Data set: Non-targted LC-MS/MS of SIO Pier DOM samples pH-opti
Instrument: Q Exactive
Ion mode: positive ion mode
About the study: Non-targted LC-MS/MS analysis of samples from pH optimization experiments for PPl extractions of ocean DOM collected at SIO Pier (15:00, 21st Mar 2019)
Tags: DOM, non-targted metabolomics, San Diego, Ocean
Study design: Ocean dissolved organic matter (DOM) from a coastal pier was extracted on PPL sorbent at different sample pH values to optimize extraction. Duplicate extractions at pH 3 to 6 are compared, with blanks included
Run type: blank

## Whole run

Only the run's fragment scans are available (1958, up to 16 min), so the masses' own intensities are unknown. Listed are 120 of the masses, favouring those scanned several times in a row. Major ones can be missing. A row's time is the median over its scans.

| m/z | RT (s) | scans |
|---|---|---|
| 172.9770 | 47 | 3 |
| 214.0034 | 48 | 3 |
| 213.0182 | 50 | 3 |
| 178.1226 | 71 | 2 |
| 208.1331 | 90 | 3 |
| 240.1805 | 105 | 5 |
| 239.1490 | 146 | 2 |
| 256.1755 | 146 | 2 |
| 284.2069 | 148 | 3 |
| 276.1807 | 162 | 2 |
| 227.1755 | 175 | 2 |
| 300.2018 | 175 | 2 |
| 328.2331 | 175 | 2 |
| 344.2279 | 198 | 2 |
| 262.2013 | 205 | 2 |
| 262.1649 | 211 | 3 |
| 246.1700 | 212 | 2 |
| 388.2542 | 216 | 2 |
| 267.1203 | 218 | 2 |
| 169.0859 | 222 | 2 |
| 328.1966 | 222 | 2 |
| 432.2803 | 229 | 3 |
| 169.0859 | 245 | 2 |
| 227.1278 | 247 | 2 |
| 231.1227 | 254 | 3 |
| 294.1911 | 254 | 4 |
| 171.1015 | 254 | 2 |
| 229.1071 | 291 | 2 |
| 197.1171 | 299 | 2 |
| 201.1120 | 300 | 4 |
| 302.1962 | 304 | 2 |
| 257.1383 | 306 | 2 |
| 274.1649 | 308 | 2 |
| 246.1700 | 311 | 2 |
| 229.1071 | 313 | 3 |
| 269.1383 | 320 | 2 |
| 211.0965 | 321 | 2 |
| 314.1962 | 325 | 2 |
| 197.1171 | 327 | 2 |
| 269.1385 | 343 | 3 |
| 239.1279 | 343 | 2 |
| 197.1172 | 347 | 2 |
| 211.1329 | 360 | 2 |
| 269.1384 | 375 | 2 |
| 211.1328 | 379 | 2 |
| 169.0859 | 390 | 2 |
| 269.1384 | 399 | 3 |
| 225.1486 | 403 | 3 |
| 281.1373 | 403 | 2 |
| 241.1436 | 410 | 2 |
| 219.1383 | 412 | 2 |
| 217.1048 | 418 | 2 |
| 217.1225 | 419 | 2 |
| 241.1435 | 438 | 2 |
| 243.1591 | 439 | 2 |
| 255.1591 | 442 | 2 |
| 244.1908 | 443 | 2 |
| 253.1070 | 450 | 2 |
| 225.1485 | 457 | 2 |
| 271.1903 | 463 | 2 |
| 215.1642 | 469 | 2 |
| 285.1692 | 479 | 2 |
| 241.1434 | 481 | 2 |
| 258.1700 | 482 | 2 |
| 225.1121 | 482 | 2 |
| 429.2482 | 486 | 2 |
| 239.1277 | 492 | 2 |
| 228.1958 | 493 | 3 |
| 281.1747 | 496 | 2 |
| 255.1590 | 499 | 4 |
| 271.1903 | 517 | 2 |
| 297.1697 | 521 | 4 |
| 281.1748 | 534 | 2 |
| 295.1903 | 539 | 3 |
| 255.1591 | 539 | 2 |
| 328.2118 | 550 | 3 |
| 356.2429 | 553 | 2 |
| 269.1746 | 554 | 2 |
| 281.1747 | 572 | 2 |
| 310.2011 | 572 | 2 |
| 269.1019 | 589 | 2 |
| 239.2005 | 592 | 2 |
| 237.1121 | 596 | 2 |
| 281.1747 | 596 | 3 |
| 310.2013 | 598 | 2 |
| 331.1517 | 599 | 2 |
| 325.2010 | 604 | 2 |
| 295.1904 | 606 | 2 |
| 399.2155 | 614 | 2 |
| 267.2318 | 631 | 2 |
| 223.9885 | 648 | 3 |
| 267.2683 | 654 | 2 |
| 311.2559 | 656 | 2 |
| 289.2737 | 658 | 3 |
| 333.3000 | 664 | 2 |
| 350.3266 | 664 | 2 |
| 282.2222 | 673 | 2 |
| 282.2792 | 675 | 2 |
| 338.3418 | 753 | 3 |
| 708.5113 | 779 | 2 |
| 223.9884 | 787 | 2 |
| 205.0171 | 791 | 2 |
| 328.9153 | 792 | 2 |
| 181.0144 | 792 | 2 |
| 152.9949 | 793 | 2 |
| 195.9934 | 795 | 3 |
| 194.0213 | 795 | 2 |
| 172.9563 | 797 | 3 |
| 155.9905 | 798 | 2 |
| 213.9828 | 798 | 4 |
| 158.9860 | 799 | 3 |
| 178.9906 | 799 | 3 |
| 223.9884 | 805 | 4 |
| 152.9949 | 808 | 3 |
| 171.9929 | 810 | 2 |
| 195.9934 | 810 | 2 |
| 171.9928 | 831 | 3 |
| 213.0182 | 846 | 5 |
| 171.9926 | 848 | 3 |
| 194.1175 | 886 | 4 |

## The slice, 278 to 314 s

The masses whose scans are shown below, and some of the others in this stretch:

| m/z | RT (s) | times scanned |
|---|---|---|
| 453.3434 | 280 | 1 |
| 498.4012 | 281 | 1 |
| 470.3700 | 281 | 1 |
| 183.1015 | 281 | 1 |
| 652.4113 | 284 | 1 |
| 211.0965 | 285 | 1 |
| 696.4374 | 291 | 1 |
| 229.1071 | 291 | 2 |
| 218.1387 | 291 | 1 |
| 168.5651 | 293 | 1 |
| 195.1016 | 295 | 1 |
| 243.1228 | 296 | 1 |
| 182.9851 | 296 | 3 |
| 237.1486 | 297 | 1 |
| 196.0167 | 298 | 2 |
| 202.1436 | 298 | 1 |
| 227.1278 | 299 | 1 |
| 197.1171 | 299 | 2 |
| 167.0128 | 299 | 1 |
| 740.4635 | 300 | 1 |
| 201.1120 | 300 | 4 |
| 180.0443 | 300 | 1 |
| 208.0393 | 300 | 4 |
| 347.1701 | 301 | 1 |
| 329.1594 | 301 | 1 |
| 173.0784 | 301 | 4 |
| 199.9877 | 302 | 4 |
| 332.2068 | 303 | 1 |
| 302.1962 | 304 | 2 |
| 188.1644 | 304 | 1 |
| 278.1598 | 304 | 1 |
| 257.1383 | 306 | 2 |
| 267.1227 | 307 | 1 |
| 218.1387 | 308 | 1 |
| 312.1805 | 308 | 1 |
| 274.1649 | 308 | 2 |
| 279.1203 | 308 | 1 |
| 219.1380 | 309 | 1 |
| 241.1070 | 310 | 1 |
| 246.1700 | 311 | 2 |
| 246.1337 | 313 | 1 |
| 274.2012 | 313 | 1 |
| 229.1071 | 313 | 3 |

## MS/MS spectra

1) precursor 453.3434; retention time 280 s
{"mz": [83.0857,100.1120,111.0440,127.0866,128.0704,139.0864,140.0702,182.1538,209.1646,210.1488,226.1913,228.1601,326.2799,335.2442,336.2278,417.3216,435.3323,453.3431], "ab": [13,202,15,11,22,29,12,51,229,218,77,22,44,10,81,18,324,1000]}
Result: Composition C24H45N4O4+; not identified further. Likely class: Lactams.
Assigned peaks: m/z 83.0857 C6H11+; m/z 100.1120 C6H14N+; m/z 111.0440 C6H7O2+; m/z 128.0704 C6H10NO2+; m/z 139.0864 C7H11N2O+; m/z 182.1538 C11H20NO+; m/z 209.1646 C12H21N2O+; m/z 210.1488 C12H20NO2+; m/z 226.1913 C12H24N3O+; m/z 228.1601 C12H22NO3+; m/z 326.2799 C18H36N3O2+; m/z 336.2278 C18H30N3O3+; m/z 417.3216 C24H41N4O2+; m/z 435.3323 C24H43N4O3+; m/z 453.3431 C24H45N4O4+ precursor

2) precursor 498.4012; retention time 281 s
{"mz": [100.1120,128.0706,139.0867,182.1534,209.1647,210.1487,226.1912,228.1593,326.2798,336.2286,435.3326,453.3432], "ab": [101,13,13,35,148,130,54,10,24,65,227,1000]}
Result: Best ion formula, uncertain: C25H56NO8+. The call may need more than this one scan.
Assigned peaks: m/z 210.1487 C12H20NO2+; m/z 435.3326 C23H47O7+; m/z 453.3432 C23H49O8+
Ranked candidates for C25H52O8 [M+NH4]+: CCCCCCCCCCCOCCOCCOCCOCCOCCOCCOCCO (0.35); something else (0.65)

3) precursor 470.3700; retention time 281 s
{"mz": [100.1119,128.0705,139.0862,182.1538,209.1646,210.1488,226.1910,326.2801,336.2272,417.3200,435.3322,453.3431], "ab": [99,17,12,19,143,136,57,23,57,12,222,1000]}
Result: [M+NH4]+ of C24H44N4O4; best candidate, uncertain: O=C1CCCCC(=O)NCCCCCCNC(=O)CCCCC(=O)NCCCCCCN1. Likely class: Lactams.
Assigned peaks: m/z 100.1119 C6H14N+; m/z 209.1646 C12H21N2O+; m/z 210.1488 C12H20NO2+; m/z 226.1910 C12H24N3O+; m/z 435.3322 C24H43N4O3+; m/z 453.3431 C24H45N4O4+
Ranked candidates for C24H44N4O4 [M+NH4]+: O=C1CCCCC(=O)NCCCCCCNC(=O)CCCCC(=O)NCCCCCCN1 (0.68); something else (0.32)

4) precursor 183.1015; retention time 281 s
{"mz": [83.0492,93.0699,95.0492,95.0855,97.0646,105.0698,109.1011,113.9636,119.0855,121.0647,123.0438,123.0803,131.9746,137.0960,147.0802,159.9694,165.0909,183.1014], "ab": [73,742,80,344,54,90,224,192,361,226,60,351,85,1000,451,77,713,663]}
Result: C10H15O3+; most likely C10H14O3 as [M+H]+. No structure assigned.
Assigned peaks: m/z 83.0492 C5H7O+; m/z 93.0699 C7H9+; m/z 95.0492 C6H7O+; m/z 95.0855 C7H11+; m/z 97.0646 C6H9O+; m/z 105.0698 C8H9+; m/z 109.1011 C8H13+; m/z 119.0855 C9H11+; m/z 121.0647 C8H9O+; m/z 123.0438 C7H7O2+; m/z 123.0803 C8H11O+; m/z 137.0960 C9H13O+; m/z 147.0802 C10H11O+; m/z 165.0909 C10H13O2+; m/z 183.1014 C10H15O3+ precursor

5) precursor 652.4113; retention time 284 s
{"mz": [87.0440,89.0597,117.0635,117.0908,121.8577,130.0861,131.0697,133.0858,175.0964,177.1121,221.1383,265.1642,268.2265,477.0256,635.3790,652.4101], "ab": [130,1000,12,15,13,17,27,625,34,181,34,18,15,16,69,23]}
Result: Formula C28H58O15, ion [M+NH4]+. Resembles HO-PEG14-OH (OCCOCCOCCOCCOCCOCCOCCOCCOCCOCCOCCOCCOCCOCCO) but not peak for peak; possibly an isomer.
Assigned peaks: m/z 87.0440 C4H7O2+; m/z 89.0597 C4H9O2+; m/z 117.0908 C6H13O2+; m/z 131.0697 C6H11O3+; m/z 133.0858 C6H13O3+; m/z 175.0964 C8H15O4+; m/z 177.1121 C8H17O4+; m/z 221.1383 C10H21O5+; m/z 652.4101 C28H62NO15+ precursor

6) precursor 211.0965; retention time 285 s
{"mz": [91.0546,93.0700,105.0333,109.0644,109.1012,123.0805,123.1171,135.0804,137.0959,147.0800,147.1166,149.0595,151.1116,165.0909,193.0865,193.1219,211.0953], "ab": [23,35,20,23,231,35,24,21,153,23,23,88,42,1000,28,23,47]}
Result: Composition C11H15O4+; not identified further.
Assigned peaks: m/z 109.1012 C8H13+; m/z 137.0959 C9H13O+; m/z 149.0595 C9H9O2+; m/z 165.0909 C10H13O2+; m/z 211.0953 C11H15O4+ precursor

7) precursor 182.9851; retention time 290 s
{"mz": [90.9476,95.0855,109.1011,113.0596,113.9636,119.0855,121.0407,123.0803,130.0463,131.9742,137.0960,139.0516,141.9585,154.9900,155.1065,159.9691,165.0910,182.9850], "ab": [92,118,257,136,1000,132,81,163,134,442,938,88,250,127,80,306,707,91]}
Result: Likely iron adduct ion: FeC5H7N2O2+.

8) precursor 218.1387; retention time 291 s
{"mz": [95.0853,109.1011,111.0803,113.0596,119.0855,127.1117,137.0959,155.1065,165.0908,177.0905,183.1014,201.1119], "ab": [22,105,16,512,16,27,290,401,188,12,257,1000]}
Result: Composition C10H20NO4+; not identified further.
Assigned peaks: m/z 109.1011 C8H13+; m/z 113.0596 C6H9O2+; m/z 137.0959 C9H13O+; m/z 155.1065 C9H15O2+; m/z 165.0908 C10H13O2+; m/z 183.1014 C10H15O3+; m/z 201.1119 C10H17O4+

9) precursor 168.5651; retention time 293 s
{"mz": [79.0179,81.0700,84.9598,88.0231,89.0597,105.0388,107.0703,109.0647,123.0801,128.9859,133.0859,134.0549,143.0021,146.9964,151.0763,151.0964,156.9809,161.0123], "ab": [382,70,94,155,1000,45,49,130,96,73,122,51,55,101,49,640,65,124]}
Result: Not annotated.

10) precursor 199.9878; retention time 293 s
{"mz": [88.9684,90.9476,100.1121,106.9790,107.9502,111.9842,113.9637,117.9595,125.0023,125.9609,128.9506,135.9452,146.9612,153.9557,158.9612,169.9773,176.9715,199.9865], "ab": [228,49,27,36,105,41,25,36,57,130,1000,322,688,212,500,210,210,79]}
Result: Likely inorganic or metal-containing ion.

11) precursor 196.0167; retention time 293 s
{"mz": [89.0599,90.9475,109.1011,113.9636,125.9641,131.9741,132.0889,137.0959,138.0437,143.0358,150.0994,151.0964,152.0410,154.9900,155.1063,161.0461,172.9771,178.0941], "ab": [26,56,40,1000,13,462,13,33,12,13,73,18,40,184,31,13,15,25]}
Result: Likely inorganic or metal-containing ion.

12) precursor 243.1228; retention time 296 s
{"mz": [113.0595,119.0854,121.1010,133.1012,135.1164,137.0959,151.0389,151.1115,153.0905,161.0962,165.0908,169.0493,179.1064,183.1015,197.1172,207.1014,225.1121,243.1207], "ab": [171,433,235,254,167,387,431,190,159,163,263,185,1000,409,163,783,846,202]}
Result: C12H19O5+; most likely C12H18O5 as [M+H]+. No structure assigned.
Assigned peaks: m/z 113.0595 C6H9O2+; m/z 119.0854 C9H11+; m/z 121.1010 C9H13+; m/z 133.1012 C10H13+; m/z 135.1164 C10H15+; m/z 137.0959 C9H13O+; m/z 151.1115 C10H15O+; m/z 153.0905 C9H13O2+; m/z 161.0962 C11H13O+; m/z 165.0908 C10H13O2+; m/z 169.0493 C8H9O4+; m/z 179.1064 C11H15O2+; m/z 183.1015 C10H15O3+; m/z 197.1172 C11H17O3+; m/z 207.1014 C12H15O3+; m/z 225.1121 C12H17O4+; m/z 243.1207 C12H19O5+ precursor

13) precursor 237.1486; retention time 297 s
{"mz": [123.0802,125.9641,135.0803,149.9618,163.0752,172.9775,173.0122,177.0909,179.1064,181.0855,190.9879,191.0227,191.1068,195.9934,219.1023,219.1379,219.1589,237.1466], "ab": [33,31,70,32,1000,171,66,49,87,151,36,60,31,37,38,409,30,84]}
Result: Composition C14H21O3+; not identified further.
Assigned peaks: m/z 135.0803 C9H11O+; m/z 163.0752 C10H11O2+; m/z 177.0909 C11H13O2+; m/z 179.1064 C11H15O2+; m/z 181.0855 C10H13O3+; m/z 219.1379 C14H19O2+; m/z 237.1466 C14H21O3+ precursor

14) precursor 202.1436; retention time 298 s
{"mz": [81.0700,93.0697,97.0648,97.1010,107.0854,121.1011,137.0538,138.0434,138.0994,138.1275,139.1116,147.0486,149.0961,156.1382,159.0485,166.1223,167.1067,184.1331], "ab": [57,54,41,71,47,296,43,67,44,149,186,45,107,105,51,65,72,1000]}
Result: [M+H]+ of C10H19NO3; best candidate, uncertain: 10-amino-10-oxodecanoic acid, NC(=O)CCCCCCCCC(=O)O. Likely class: Fatty Acyls.
Assigned peaks: m/z 81.0700 C6H9+; m/z 93.0697 C7H9+; m/z 97.0648 C6H9O+; m/z 97.1010 C7H13+; m/z 107.0854 C8H11+; m/z 121.1011 C9H13+; m/z 138.1275 C9H16N+; m/z 139.1116 C9H15O+; m/z 149.0961 C10H13O+; m/z 156.1382 C9H18NO+; m/z 166.1223 C10H16NO+; m/z 167.1067 C10H15O2+; m/z 184.1331 C10H18NO2+
Ranked candidates for C10H19NO3 [M+H]+: 10-amino-10-oxodecanoic acid, NC(=O)CCCCCCCCC(=O)O (0.60); 8-amino-3,6-dimethyl-8-oxooctanoic acid, CC(CCC(C)CC(=O)O)CC(N)=O (0.08); something else (0.32)

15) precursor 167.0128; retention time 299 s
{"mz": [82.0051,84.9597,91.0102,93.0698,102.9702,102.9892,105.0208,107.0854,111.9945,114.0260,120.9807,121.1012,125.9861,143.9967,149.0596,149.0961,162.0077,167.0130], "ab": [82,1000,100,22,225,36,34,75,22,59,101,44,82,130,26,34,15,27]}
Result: Likely inorganic or metal-containing ion.

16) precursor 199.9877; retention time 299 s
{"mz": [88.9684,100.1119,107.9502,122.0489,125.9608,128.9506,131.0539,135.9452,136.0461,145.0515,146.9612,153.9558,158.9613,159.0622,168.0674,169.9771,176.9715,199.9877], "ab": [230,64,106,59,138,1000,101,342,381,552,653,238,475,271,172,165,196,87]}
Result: Likely inorganic or metal-containing ion.

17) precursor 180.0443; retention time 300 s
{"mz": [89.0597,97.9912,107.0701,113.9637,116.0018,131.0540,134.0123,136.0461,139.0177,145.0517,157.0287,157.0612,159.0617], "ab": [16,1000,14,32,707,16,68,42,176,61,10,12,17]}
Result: Likely calcium adduct ion: CaC6H10N3O+.

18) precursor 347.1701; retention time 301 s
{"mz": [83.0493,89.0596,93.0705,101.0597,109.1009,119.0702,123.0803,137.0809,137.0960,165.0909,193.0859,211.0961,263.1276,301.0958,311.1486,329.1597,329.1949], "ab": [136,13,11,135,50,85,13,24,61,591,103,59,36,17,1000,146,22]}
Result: Best ion formula, uncertain: C16H27O8+.
Assigned peaks: m/z 83.0493 C5H7O+; m/z 101.0597 C5H9O2+; m/z 109.1009 C8H13+; m/z 119.0702 C5H11O3+; m/z 137.0960 C9H13O+; m/z 165.0909 C10H13O2+; m/z 211.0961 C11H15O4+; m/z 311.1486 C16H23O6+; m/z 329.1597 C16H25O7+

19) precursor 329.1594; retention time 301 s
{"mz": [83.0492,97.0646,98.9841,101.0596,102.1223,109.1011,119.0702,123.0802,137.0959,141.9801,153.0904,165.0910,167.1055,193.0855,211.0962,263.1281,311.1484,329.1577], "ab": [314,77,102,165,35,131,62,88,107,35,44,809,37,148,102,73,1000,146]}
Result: C16H25O7+; most likely C16H24O7 as [M+H]+. No structure assigned.
Assigned peaks: m/z 83.0492 C5H7O+; m/z 97.0646 C6H9O+; m/z 101.0596 C5H9O2+; m/z 109.1011 C8H13+; m/z 119.0702 C5H11O3+; m/z 123.0802 C8H11O+; m/z 137.0959 C9H13O+; m/z 153.0904 C9H13O2+; m/z 165.0910 C10H13O2+; m/z 193.0855 C11H13O3+; m/z 211.0962 C11H15O4+; m/z 263.1281 C15H19O4+; m/z 311.1484 C16H23O6+; m/z 329.1577 C16H25O7+ precursor

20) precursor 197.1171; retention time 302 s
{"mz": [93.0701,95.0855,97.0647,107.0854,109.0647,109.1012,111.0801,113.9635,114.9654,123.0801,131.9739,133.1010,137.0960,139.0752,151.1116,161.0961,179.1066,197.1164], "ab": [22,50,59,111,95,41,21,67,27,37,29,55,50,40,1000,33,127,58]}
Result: C11H17O3+; most likely C11H16O3 as [M+H]+. No structure assigned.
Assigned peaks: m/z 95.0855 C7H11+; m/z 97.0647 C6H9O+; m/z 107.0854 C8H11+; m/z 109.0647 C7H9O+; m/z 109.1012 C8H13+; m/z 133.1010 C10H13+; m/z 137.0960 C9H13O+; m/z 139.0752 C8H11O2+; m/z 151.1116 C10H15O+; m/z 179.1066 C11H15O2+; m/z 197.1164 C11H17O3+ precursor

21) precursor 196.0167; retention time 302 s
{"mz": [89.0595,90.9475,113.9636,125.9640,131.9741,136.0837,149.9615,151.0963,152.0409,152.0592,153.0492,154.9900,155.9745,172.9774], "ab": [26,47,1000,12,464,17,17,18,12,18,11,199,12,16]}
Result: Likely inorganic or metal-containing ion.

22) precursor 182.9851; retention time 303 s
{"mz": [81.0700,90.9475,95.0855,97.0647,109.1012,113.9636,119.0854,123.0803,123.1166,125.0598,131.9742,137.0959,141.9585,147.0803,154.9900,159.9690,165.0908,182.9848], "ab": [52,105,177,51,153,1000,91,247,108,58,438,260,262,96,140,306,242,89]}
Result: Likely iron adduct ion: FeC5H7N2O2+.

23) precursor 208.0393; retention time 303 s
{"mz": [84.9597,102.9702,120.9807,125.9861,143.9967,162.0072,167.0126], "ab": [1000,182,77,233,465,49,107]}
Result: Likely calcium adduct ion: CaC7H10N3O2+.

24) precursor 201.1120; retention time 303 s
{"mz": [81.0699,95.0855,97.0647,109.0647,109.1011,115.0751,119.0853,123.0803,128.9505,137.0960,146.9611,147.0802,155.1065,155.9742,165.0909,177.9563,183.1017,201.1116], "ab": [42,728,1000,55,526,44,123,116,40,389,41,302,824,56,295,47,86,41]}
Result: Composition C10H17O4+; not identified further.
Assigned peaks: m/z 81.0699 C6H9+; m/z 95.0855 C7H11+; m/z 97.0647 C6H9O+; m/z 109.0647 C7H9O+; m/z 109.1011 C8H13+; m/z 115.0751 C6H11O2+; m/z 119.0853 C9H11+; m/z 123.0803 C8H11O+; m/z 137.0960 C9H13O+; m/z 147.0802 C10H11O+; m/z 155.1065 C9H15O2+; m/z 165.0909 C10H13O2+; m/z 183.1017 C10H15O3+; m/z 201.1116 C10H17O4+ precursor

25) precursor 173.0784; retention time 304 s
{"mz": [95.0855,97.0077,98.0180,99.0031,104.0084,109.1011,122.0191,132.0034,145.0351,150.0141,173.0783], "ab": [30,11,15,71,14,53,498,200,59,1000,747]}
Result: Best ion formula, uncertain: C6H14NaO4+. The call may need more than this one scan. Much of the strong signal is not assigned to this ion.

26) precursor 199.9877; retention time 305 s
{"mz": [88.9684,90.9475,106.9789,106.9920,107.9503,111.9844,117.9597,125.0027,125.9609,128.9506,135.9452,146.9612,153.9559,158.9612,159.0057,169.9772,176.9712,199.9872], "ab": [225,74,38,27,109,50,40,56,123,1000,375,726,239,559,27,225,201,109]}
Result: Likely inorganic or metal-containing ion.

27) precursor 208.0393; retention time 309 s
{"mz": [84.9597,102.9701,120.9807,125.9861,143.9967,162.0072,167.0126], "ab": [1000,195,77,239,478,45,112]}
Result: Likely calcium adduct ion: CaC7H10N3O2+.

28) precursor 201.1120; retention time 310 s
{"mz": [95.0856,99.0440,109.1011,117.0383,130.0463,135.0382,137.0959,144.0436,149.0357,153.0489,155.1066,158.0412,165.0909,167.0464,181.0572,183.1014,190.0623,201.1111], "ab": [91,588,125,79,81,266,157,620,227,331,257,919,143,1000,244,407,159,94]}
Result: Best ion formula, uncertain: C10H17O4+. Much of the strong signal is not assigned to this ion.

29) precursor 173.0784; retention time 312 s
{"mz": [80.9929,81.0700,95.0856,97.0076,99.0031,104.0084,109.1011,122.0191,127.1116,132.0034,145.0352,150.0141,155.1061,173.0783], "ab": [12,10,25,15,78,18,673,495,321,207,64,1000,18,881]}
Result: Best ion formula, uncertain: C6H14NaO4+. The call may need more than this one scan. Much of the strong signal is not assigned to this ion.

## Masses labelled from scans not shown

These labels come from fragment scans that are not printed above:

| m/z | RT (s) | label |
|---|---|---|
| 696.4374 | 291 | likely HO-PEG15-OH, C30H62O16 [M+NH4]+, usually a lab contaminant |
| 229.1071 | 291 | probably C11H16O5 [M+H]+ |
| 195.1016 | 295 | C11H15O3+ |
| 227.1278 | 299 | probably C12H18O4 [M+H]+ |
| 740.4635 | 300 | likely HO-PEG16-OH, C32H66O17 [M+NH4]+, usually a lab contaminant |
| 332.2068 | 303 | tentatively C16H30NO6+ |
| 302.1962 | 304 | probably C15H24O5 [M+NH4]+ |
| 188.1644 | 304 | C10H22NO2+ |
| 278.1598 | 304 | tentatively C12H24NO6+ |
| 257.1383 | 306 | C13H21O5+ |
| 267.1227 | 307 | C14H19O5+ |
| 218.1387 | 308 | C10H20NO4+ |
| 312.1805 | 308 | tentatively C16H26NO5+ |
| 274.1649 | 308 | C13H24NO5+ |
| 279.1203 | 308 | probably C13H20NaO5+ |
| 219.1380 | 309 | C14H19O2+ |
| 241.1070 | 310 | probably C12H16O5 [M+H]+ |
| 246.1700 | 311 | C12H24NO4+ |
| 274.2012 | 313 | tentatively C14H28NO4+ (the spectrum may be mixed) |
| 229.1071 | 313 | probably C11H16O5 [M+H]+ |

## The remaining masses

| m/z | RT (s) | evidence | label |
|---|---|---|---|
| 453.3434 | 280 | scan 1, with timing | probably [M+H]+ of the molecule that gives 470.3700 (tentatively O=C1CCCCC(=O)NCCCCCCNC(=O)CCCCC(=O)NCCCCCCN1), usually a lab contaminant |
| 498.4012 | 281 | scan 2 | tentatively C25H56NO8+ |
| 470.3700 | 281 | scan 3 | tentatively O=C1CCCCC(=O)NCCCCCCNC(=O)CCCCC(=O)NCCCCCCN1, C24H44N4O4 [M+NH4]+, usually a lab contaminant |
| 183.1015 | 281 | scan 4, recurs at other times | probably C10H14O3 [M+H]+ (perhaps background, or a peak's tail) |
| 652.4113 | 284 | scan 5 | tentatively HO-PEG14-OH or an isomer, C28H58O15 [M+NH4]+, usually a lab contaminant |
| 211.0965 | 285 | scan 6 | C11H15O4+ |
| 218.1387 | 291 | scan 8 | C10H20NO4+ |
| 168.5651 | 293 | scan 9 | unknown |
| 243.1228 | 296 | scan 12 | probably C12H18O5 [M+H]+ |
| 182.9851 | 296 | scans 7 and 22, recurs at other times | probably an iron adduct ion (perhaps background, or a peak's tail) |
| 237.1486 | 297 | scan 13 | C14H21O3+ |
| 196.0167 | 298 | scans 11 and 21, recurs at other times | probably an inorganic or metal-containing ion (perhaps background, or a peak's tail) |
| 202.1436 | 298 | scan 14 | tentatively 10-amino-10-oxodecanoic acid, C10H19NO3 [M+H]+ |
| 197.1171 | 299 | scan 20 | probably C11H16O3 [M+H]+ |
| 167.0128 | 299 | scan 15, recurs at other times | probably an inorganic or metal-containing ion (perhaps background, or a peak's tail) |
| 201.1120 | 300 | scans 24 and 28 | C10H17O4+ |
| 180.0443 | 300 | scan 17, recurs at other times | probably a calcium adduct ion (perhaps background, or a peak's tail) |
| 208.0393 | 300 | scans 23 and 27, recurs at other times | probably a calcium adduct ion (perhaps background, or a peak's tail) |
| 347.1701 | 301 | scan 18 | tentatively C16H27O8+ |
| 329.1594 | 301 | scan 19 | probably C16H24O7 [M+H]+ |
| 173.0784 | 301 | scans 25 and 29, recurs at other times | tentatively C6H14NaO4+ (the spectrum may be mixed) (perhaps background, or a peak's tail) |
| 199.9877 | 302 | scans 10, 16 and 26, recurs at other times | probably an inorganic or metal-containing ion (perhaps background, or a peak's tail) |
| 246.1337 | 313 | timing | probably [M+NH4]+ of the molecule that gives 229.1071 (C11H16O5) |

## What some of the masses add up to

- At 281 s, 2 masses probably come from one molecule, tentatively O=C1CCCCC(=O)NCCCCCCNC(=O)CCCCC(=O)NCCCCCCN1 (C24H44N4O4), usually a lab contaminant: 470.3700 [M+NH4]+ and 453.3434 [M+H]+.
- At 313 s, 2 masses probably come from one molecule, C11H16O5: 229.1071 [M+H]+ and 246.1337 [M+NH4]+.